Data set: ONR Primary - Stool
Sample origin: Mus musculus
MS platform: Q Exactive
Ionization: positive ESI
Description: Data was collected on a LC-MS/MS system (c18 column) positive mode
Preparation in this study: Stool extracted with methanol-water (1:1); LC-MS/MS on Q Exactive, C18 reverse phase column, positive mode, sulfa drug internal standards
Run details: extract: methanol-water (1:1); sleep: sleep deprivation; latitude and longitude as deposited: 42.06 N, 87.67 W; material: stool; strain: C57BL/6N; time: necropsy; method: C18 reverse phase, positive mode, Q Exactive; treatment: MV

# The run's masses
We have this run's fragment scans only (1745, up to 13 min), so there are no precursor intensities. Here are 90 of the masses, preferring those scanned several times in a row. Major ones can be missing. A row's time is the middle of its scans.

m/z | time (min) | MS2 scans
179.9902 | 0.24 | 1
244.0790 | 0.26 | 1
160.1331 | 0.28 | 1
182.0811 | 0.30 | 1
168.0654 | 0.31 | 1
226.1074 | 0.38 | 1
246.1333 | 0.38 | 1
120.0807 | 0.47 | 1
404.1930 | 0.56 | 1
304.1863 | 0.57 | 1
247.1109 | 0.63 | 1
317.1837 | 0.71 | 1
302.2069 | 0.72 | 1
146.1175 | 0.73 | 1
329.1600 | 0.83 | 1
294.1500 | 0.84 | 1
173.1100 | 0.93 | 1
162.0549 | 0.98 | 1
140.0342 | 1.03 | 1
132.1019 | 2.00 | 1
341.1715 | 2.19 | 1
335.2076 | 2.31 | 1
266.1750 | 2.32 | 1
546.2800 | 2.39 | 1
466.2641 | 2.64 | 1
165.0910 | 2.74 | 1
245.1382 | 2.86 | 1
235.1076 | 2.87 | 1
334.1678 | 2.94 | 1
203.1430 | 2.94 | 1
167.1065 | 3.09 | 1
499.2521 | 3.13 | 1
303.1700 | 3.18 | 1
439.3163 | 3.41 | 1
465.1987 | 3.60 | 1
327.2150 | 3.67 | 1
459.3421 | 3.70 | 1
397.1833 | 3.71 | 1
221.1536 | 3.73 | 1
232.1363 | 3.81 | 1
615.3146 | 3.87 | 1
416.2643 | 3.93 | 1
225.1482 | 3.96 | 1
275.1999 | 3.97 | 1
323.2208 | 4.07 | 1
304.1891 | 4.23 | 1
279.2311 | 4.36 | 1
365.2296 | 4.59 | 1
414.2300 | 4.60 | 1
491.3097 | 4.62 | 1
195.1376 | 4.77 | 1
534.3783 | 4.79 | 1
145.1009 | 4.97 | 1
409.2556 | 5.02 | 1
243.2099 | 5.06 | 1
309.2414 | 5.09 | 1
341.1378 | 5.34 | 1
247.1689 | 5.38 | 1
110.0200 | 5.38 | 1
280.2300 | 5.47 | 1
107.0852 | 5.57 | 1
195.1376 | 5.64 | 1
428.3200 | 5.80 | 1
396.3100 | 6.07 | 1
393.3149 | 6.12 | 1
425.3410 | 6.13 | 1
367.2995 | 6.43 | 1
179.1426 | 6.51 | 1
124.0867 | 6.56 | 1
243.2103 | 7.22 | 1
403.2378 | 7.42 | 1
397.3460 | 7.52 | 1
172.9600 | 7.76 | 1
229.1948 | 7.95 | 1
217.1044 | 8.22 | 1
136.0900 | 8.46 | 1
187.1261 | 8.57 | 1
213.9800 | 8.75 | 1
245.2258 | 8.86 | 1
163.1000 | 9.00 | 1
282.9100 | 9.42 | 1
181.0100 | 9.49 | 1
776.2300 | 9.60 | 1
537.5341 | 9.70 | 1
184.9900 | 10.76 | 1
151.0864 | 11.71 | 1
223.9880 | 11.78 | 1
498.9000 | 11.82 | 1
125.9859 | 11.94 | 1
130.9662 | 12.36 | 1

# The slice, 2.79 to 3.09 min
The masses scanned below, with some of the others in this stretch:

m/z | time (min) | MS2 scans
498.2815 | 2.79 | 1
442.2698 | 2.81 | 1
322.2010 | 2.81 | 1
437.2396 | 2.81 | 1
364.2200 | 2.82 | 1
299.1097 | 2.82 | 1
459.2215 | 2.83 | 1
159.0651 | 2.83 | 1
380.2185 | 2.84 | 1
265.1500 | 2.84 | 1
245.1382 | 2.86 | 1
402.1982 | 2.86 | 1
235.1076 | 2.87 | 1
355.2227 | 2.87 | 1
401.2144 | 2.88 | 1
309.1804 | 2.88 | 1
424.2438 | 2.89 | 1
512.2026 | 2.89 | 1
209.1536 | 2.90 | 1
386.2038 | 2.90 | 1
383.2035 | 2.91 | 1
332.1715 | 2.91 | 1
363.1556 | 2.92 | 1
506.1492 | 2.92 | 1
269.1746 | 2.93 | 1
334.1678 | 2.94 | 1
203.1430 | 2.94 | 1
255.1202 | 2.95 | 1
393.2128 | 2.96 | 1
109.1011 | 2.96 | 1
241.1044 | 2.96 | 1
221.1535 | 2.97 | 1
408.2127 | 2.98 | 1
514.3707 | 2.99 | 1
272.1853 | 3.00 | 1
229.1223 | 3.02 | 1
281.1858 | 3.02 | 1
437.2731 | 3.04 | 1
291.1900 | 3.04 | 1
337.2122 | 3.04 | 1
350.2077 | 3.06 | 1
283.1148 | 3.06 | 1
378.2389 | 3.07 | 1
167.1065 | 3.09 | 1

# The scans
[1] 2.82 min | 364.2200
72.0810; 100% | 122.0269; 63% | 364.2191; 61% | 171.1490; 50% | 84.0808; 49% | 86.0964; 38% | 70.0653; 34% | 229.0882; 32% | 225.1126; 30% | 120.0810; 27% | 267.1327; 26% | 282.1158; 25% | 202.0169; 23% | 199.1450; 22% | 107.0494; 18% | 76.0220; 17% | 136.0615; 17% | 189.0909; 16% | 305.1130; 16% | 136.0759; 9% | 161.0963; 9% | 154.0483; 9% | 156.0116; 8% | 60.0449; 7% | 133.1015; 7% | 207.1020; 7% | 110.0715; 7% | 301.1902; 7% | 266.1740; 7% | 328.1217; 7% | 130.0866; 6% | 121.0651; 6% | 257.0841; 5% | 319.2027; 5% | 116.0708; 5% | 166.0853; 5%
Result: Fragments with one fitting formula: 171.1490 C9H19N2O+, 136.0759 C8H10NO+, 136.0615 C5H6N5+, 133.1015 C10H13+, 130.0866 C6H12NO2+, 121.0651 C8H9O+, 120.0810 C8H10N+, 107.0494 C7H7O+, 86.0964 C5H12N+, 84.0808 C5H10N+, 72.0810 C4H10N+, 70.0653 C4H8N+, 60.0449 C2H6NO+. Often a marker: 136.0615 (protonated adenine), 120.0810 (phenylalanine immonium), 86.0964 (leucine or isoleucine immonium); isomers are possible. No formula scored well. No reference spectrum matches.

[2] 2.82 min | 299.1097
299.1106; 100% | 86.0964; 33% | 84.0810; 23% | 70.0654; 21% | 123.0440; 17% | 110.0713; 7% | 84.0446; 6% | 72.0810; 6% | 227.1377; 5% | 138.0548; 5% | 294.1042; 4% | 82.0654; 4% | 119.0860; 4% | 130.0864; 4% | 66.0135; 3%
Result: Fragments with one fitting formula: 138.0548 C7H8NO2+, 130.0864 C6H12NO2+, 123.0440 C7H7O2+, 119.0860 C9H11+, 110.0713 C5H8N3+, 86.0964 C5H12N+, 84.0810 C5H10N+, 84.0446 C4H6NO+, 82.0654 C5H8N+, 72.0810 C4H10N+, 70.0654 C4H8N+. Often a marker: 110.0713 (histidine immonium), 86.0964 (leucine or isoleucine immonium), 84.0810 (lysine or pipecolate immonium); isomers are possible. Candidate ion formulas, none certain: C10H15N6O5+, score 0.30. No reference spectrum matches.

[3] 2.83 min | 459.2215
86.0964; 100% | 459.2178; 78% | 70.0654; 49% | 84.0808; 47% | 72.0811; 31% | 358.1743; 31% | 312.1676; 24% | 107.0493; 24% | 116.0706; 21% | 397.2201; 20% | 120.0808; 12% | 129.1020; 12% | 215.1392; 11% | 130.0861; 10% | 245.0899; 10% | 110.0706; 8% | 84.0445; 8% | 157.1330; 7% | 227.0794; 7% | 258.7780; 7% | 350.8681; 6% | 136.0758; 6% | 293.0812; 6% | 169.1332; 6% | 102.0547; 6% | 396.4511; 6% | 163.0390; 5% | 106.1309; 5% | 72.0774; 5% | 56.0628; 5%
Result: Fragments with one fitting formula: 136.0758 C8H10NO+, 130.0861 C6H12NO2+, 129.1020 C6H13N2O+, 120.0808 C8H10N+, 116.0706 C5H10NO2+, 110.0706 C5H8N3+, 107.0493 C7H7O+, 102.0547 C4H8NO2+, 86.0964 C5H12N+, 84.0808 C5H10N+, 84.0445 C4H6NO+, 72.0811 C4H10N+, 70.0654 C4H8N+. Often a marker: 86.0964 (leucine or isoleucine immonium), 84.0808 (lysine or pipecolate immonium), 70.0654 (proline immonium); isomers are possible. No formula scored well. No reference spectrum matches.

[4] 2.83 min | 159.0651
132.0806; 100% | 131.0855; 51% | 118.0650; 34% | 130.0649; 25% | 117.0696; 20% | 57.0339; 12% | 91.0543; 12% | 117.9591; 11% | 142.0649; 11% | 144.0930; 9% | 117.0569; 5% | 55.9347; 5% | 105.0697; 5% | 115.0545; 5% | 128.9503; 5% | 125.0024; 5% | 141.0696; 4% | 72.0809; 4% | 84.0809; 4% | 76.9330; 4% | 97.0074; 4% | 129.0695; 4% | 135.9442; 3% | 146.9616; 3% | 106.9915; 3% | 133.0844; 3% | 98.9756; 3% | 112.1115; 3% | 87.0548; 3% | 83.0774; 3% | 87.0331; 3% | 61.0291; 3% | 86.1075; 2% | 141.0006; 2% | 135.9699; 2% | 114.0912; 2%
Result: Best ion formula, uncertain: C7H11O4+. This scan alone may not settle the call.

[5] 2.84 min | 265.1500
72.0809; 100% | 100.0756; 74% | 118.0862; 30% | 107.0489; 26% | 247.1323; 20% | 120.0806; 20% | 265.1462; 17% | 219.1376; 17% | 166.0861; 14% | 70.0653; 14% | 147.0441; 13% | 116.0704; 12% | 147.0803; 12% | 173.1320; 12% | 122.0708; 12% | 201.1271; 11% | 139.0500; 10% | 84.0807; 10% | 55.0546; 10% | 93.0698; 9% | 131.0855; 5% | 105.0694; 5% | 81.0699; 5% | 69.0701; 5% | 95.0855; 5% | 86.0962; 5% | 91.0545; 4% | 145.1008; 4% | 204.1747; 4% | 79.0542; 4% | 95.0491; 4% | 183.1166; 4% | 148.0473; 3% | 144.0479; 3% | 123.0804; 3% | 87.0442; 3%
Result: Fragments with one fitting formula: 118.0862 C5H12NO2+, 116.0704 C5H10NO2+, 100.0756 C5H10NO+, 84.0807 C5H10N+, 72.0809 C4H10N+, 70.0653 C4H8N+, 55.0546 C4H7+. Candidate ion formulas, none certain: C9H21N4O5+, score 0.14. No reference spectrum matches.

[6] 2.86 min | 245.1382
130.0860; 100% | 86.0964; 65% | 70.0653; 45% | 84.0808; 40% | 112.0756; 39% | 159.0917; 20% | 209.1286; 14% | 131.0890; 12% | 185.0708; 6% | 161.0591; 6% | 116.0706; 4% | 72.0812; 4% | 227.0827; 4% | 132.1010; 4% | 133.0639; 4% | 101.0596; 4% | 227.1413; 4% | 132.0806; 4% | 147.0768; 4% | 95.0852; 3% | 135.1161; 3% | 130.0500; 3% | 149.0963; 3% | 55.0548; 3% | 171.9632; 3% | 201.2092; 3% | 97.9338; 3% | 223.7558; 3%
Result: Fragments with one fitting formula: 159.0917 C10H11N2+, 112.0756 C6H10NO+, 86.0964 C5H12N+, 84.0808 C5H10N+, 70.0653 C4H8N+. Often a marker: 159.0917 (tryptophan immonium), 86.0964 (leucine or isoleucine immonium), 84.0808 (lysine or pipecolate immonium); isomers are possible. No formula scored well. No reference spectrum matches.

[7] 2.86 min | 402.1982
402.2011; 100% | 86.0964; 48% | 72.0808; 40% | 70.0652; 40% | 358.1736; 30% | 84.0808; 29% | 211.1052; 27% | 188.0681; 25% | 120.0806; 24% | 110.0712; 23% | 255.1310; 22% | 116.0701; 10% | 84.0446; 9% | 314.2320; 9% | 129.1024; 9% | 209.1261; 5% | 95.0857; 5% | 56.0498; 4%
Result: [M+Na]+ of C19H29N3O5; a weak lead is Ile-Thr-Phe, CCC(C)C(N)C(=O)NC(C(=O)NC(Cc1ccccc1)C(=O)O)C(C)O or something close to it. This scan alone may not settle the call.
Annotated peaks: m/z 402.2011 C19H29N3NaO5+ (precursor); m/z 358.1736 C17H25N3NaO4+ loss of C2H4O; m/z 255.1310 C10H20N2NaO4+; m/z 211.1052 C8H16N2NaO3+; m/z 209.1261 C9H18N2NaO2+; m/z 188.0681 C9H11NNaO2+; m/z 129.1024 C6H13N2O+; m/z 120.0806 C8H10N+; m/z 116.0701 C5H10NO2+; m/z 110.0712 C5H8N3+; m/z 95.0857 C7H11+; m/z 86.0964 C5H12N+; m/z 84.0808 C5H10N+; m/z 84.0446 C4H6NO+; m/z 72.0808 C4H10N+; m/z 70.0652 C4H8N+; m/z 56.0498 C3H6N+

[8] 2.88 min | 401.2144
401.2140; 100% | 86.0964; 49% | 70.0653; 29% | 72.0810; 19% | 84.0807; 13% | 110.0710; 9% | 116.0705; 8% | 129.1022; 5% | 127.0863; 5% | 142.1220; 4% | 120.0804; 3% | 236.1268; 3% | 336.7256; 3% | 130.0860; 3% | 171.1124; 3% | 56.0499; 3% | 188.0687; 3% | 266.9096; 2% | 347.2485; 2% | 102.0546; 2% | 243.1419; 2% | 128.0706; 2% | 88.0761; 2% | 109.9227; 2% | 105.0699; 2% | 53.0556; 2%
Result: Fragments with one fitting formula: 130.0860 C6H12NO2+, 129.1022 C6H13N2O+, 127.0863 C6H11N2O+, 120.0804 C8H10N+, 116.0705 C5H10NO2+, 110.0710 C5H8N3+, 86.0964 C5H12N+, 84.0807 C5H10N+, 72.0810 C4H10N+, 70.0653 C4H8N+, 56.0499 C3H6N+. Often a marker: 110.0710 (histidine immonium), 86.0964 (leucine or isoleucine immonium), 84.0807 (lysine or pipecolate immonium); isomers are possible. No formula scored well. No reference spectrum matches.

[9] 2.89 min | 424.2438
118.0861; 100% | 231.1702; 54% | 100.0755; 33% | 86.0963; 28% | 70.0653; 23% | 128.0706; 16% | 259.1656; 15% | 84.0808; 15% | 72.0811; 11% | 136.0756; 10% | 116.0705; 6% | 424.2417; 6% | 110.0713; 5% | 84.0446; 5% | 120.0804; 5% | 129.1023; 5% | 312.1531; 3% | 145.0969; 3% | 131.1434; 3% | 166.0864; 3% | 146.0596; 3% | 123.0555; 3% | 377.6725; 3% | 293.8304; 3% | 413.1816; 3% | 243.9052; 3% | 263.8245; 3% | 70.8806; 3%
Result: Ion C21H34N3O6+, likely [M+H]+ of C21H33N3O6; structure open.
Annotated peaks: m/z 424.2417 C21H34N3O6+ (precursor); m/z 259.1656 C12H23N2O4+; m/z 231.1702 C11H23N2O3+; m/z 136.0756 C8H10NO+; m/z 129.1023 C6H13N2O+; m/z 128.0706 C6H10NO2+; m/z 120.0804 C8H10N+; m/z 118.0861 C5H12NO2+; m/z 116.0705 C5H10NO2+; m/z 110.0713 C5H8N3+; m/z 100.0755 C5H10NO+; m/z 86.0963 C5H12N+; m/z 84.0808 C5H10N+; m/z 84.0446 C4H6NO+; m/z 72.0811 C4H10N+; m/z 70.0653 C4H8N+

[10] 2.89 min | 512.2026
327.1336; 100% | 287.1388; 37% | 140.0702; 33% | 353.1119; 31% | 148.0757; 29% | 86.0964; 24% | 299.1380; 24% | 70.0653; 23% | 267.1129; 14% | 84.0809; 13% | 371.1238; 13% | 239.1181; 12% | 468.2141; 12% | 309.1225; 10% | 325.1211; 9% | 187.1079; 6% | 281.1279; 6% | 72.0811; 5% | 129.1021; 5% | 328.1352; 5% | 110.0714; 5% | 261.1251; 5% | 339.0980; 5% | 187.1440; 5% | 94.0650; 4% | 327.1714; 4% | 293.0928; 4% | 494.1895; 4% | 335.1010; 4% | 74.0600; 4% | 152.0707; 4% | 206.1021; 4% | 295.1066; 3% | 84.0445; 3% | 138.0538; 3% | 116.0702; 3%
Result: Best ion formula, uncertain: C26H30N3O8+.
Annotated peaks: m/z 494.1895 C26H28N3O7+ loss of H2O; m/z 468.2141 C25H30N3O6+ loss of CO2; m/z 371.1238 C19H19N2O6+; m/z 353.1119 C19H17N2O5+; m/z 339.0980 C18H15N2O5+; m/z 335.1010 C19H15N2O4+; m/z 327.1714 C19H23N2O3+; m/z 327.1336 C18H19N2O4+; m/z 325.1211 C23H17O2+; m/z 309.1225 C18H17N2O3+; m/z 299.1380 C17H19N2O3+; m/z 293.0928 C17H13N2O3+; m/z 287.1388 C16H19N2O3+; m/z 281.1279 C17H17N2O2+; m/z 267.1129 C16H15N2O2+; m/z 239.1181 C15H15N2O+; m/z 187.1440 C9H19N2O2+; m/z 187.1079 C8H15N2O3+; m/z 148.0757 C9H10NO+; m/z 140.0702 C7H10NO2+; m/z 129.1021 C6H13N2O+; m/z 110.0714 C5H8N3+; m/z 94.0650 C6H8N+; m/z 86.0964 C5H12N+; m/z 84.0809 C5H10N+; m/z 74.0600 C3H8NO+; m/z 72.0811 C4H10N+; m/z 70.0653 C4H8N+

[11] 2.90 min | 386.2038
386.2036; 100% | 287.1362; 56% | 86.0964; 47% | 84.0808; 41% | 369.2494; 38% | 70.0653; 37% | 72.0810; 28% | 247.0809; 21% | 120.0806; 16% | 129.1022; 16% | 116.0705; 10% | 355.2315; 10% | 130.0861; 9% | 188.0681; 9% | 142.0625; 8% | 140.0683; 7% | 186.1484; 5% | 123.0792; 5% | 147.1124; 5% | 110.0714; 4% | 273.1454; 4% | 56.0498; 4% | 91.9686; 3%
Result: Ion C19H29N3NaO4+, likely [M+Na]+ of C19H29N3O4; structure open. This scan alone may not settle the call.
Chance of each structure for C19H29N3O4 [M+Na]+: Val-Val-Phe, CC(C)C(N)C(=O)NC(C(=O)NC(Cc1ccccc1)C(=O)O)C(C)C, p=34%; not listed, p=66%
Annotated peaks: m/z 386.2036 C19H29N3NaO4+ (precursor); m/z 287.1362 C14H20N2NaO3+ loss of C5H9NO; m/z 273.1454 C15H22NaO3+; m/z 247.0809 C11H14NNaO4+•; m/z 188.0681 C9H11NNaO2+; m/z 186.1484 C10H20NO2+; m/z 147.1124 C6H15N2O2+; m/z 142.0625 C8H9NNa+; m/z 140.0683 C5H11NNaO2+; m/z 130.0861 C6H12NO2+; m/z 129.1022 C6H13N2O+; m/z 120.0806 C8H10N+; m/z 116.0705 C5H10NO2+; m/z 110.0714 C5H8N3+; m/z 86.0964 C5H12N+; m/z 84.0808 C5H10N+; m/z 72.0810 C4H10N+; m/z 70.0653 C4H8N+; m/z 56.0498 C3H6N+

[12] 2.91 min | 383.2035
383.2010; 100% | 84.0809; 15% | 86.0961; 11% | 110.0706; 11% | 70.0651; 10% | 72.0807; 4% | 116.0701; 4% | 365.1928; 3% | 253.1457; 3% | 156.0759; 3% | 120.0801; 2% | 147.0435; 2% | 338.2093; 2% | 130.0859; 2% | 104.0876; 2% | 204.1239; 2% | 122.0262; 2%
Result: Mass differences fit H2O to 365.1928. Candidate ion formulas, none certain: C16H27N6O5+, score 0.56. Top candidate: [M+H]+ of C16H26N6O5. If C16H27N6O5+: fragment formulas: 365.1928 C16H25N6O4+, 253.1457 C15H17N4+, 204.1239 C10H14N5+, 156.0759 C6H10N3O2+, 147.0435 C9H7O2+, 130.0859 C6H12NO2+, 120.0801 C8H10N+, 116.0701 C5H10NO2+, 110.0706 C5H8N3+, 86.0961 C5H12N+, 84.0809 C5H10N+, 72.0807 C4H10N+, 70.0651 C4H8N+. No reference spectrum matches.

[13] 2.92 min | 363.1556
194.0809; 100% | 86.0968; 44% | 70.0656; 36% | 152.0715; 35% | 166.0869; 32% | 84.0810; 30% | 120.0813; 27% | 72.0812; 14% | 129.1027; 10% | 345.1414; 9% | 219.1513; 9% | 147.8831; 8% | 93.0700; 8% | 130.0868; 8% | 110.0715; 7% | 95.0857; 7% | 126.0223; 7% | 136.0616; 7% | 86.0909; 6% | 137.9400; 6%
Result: Ion C18H23N2O6+, likely [M+H]+ of C18H22N2O6; structure open. This scan alone may not settle the call.
Annotated peaks: m/z 194.0809 C10H12NO3+; m/z 166.0869 C9H12NO2+; m/z 130.0868 C6H12NO2+; m/z 129.1027 C6H13N2O+; m/z 120.0813 C8H10N+; m/z 95.0857 C7H11+; m/z 93.0700 C7H9+; m/z 86.0968 C5H12N+; m/z 84.0810 C5H10N+; m/z 72.0812 C4H10N+; m/z 70.0656 C4H8N+

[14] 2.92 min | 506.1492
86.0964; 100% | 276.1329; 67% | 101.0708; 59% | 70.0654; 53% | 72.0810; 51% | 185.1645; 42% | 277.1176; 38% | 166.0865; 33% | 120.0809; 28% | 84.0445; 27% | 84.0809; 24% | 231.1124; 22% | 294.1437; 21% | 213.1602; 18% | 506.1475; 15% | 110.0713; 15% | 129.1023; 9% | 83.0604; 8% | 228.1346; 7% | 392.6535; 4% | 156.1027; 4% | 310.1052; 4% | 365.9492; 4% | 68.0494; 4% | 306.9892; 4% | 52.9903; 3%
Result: Fragments with one fitting formula: 166.0865 C9H12NO2+, 129.1023 C6H13N2O+, 120.0809 C8H10N+, 110.0713 C5H8N3+, 101.0708 C4H9N2O+, 86.0964 C5H12N+, 84.0809 C5H10N+, 84.0445 C4H6NO+, 83.0604 C4H7N2+, 72.0810 C4H10N+, 70.0654 C4H8N+. Often a marker: 120.0809 (phenylalanine immonium), 86.0964 (leucine or isoleucine immonium), 84.0809 (lysine or pipecolate immonium); isomers are possible. No formula scored well. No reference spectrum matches.

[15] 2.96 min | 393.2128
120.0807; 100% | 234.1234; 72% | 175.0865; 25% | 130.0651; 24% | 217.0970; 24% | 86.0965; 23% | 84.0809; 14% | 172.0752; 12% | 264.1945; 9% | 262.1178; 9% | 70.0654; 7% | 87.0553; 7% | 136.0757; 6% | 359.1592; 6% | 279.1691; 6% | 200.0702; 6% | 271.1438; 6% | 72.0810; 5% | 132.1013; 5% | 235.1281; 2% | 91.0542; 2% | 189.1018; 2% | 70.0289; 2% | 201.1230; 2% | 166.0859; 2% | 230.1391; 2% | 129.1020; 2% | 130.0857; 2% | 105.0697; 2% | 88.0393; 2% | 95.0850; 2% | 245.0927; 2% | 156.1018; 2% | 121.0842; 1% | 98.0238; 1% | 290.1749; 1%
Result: [M+H]+ of C19H28N4O5; a weak lead is Asn-Phe-Leu, CC(C)CC(NC(=O)C(Cc1ccccc1)NC(=O)C(N)CC(N)=O)C(=O)O or something close to it.
Chance of each structure for C19H28N4O5 [M+H]+: Asn-Phe-Leu, CC(C)CC(NC(=O)C(Cc1ccccc1)NC(=O)C(N)CC(N)=O)C(=O)O, p=32%; Asn-Phe-Ile, CCC(C)C(NC(=O)C(Cc1ccccc1)NC(=O)C(N)CC(N)=O)C(=O)O, p=9%; not listed, p=59%
Annotated peaks: m/z 279.1691 C15H23N2O3+; m/z 271.1438 C16H19N2O2+; m/z 262.1178 C13H16N3O3+; m/z 234.1234 C12H16N3O2+; m/z 217.0970 C12H13N2O2+; m/z 200.0702 C12H10NO2+; m/z 175.0865 C10H11N2O+; m/z 172.0752 C11H10NO+; m/z 136.0757 C8H10NO+; m/z 132.1013 C6H14NO2+; m/z 130.0651 C9H8N+; m/z 120.0807 C8H10N+; m/z 87.0553 C3H7N2O+; m/z 86.0965 C5H12N+; m/z 84.0809 C5H10N+; m/z 72.0810 C4H10N+; m/z 70.0654 C4H8N+

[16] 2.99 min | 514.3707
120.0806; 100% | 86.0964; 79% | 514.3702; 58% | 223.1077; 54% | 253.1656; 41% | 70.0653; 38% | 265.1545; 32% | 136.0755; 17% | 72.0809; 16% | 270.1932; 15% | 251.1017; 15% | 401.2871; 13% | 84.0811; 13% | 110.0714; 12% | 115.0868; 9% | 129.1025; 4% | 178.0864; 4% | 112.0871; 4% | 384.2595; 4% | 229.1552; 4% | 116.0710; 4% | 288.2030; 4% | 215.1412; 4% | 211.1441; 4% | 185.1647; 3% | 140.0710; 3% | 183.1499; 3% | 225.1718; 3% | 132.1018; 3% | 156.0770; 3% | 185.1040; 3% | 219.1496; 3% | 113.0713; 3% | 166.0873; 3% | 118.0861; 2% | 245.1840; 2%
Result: Fragments with one fitting formula: 136.0755 C8H10NO+, 120.0806 C8H10N+, 115.0868 C5H11N2O+, 110.0714 C5H8N3+, 86.0964 C5H12N+, 84.0811 C5H10N+, 72.0809 C4H10N+, 70.0653 C4H8N+. Often a marker: 136.0755 (tyrosine immonium), 120.0806 (phenylalanine immonium), 86.0964 (leucine or isoleucine immonium); isomers are possible. No formula scored well. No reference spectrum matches.

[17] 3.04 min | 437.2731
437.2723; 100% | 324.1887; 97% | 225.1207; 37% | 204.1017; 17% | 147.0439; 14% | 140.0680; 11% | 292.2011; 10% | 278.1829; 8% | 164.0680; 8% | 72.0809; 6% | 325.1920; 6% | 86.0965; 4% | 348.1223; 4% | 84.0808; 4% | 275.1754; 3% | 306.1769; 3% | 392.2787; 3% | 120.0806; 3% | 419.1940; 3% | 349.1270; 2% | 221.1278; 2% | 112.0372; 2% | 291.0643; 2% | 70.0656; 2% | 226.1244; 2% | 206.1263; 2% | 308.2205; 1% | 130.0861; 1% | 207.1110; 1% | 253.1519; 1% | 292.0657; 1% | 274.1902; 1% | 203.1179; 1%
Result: Ion C20H38N4NaO5+, likely [M+Na]+ of C20H38N4O5; structure open. This scan alone may not settle the call.
Annotated peaks: m/z 437.2723 C20H38N4NaO5+ (precursor); m/z 324.1887 C14H27N3NaO4+; m/z 292.2011 C16H26N3O2+; m/z 278.1829 C13H25N3NaO2+; m/z 225.1207 C9H18N2NaO3+; m/z 204.1017 C12H14NO2+; m/z 164.0680 C7H11NNaO2+; m/z 147.0439 C9H7O2+; m/z 140.0680 C5H11NNaO2+; m/z 86.0965 C5H12N+; m/z 72.0809 C4H10N+

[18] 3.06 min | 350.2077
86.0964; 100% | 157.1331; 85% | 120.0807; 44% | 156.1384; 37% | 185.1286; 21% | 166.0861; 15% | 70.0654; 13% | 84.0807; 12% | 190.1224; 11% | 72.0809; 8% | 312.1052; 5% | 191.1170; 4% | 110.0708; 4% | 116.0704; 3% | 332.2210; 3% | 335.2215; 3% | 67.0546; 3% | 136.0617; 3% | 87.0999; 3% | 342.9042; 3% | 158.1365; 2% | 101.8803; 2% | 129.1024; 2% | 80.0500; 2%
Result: Ion C18H28N3O4+, likely [M+H]+ of C18H27N3O4; structure open.
Chance of each structure for C18H27N3O4 [M+H]+: Ala-Ile-Phe, CCC(C)C(NC(=O)C(C)N)C(=O)NC(Cc1ccccc1)C(=O)O, p=8%; Leu-Ala-Phe, CC(C)CC(N)C(=O)NC(C)C(=O)NC(Cc1ccccc1)C(=O)O, p=5%; not listed, p=87%
Annotated peaks: m/z 190.1224 C12H16NO+; m/z 185.1286 C9H17N2O2+; m/z 166.0861 C9H12NO2+; m/z 157.1331 C8H17N2O+; m/z 156.1384 C9H18NO+; m/z 120.0807 C8H10N+; m/z 86.0964 C5H12N+; m/z 84.0807 C5H10N+; m/z 72.0809 C4H10N+; m/z 70.0654 C4H8N+

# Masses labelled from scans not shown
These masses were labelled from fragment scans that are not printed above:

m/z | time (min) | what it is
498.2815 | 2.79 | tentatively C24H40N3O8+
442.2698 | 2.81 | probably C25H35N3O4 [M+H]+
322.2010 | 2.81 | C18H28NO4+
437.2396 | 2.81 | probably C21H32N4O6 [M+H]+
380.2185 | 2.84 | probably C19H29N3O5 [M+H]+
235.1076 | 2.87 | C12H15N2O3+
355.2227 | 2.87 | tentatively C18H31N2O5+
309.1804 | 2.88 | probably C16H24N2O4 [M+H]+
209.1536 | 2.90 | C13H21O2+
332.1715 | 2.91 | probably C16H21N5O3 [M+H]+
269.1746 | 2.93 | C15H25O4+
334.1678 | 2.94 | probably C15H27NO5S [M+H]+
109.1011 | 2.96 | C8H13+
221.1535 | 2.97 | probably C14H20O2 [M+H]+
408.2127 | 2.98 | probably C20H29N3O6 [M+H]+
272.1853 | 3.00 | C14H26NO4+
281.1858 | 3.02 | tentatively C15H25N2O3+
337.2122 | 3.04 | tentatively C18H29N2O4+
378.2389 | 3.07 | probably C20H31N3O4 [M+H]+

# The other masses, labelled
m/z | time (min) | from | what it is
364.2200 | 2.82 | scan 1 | not assigned
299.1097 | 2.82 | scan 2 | not assigned
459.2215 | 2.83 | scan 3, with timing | probably [M+Na]+ of the molecule that gives 437.2396 (C21H32N4O6)
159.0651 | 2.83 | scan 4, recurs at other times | tentatively C7H11O4+ (perhaps background, or a peak's tail)
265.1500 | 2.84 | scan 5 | not assigned
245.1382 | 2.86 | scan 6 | not assigned
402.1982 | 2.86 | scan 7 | tentatively Ile-Thr-Phe or an isomer, C19H29N3O5 [M+Na]+
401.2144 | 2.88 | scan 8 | not assigned
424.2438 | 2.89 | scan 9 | probably C21H33N3O6 [M+H]+
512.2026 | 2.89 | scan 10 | tentatively C26H30N3O8+
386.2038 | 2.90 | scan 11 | probably C19H29N3O4 [M+Na]+
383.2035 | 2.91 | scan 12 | not assigned
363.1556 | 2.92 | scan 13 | probably C18H22N2O6 [M+H]+
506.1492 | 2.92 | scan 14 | not assigned
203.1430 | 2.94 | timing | probably [M+H-H2O]+ of the molecule that gives 221.1535 (C14H20O2)
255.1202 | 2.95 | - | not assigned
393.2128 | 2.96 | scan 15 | tentatively Asn-Phe-Leu or an isomer, C19H28N4O5 [M+H]+
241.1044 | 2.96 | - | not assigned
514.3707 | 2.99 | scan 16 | not assigned
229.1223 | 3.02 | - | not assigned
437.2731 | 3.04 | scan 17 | probably C20H38N4O5 [M+Na]+
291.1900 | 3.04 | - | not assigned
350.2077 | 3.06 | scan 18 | probably C18H27N3O4 [M+H]+
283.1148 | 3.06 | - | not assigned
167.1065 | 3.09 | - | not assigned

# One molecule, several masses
- At 2.81 min, 2 masses probably come from one molecule, C21H32N4O6: 437.2396 [M+H]+ and 459.2215 [M+Na]+.
- At 2.97 min, 2 masses probably come from one molecule, C14H20O2: 221.1535 [M+H]+ and 203.1430 [M+H-H2O]+.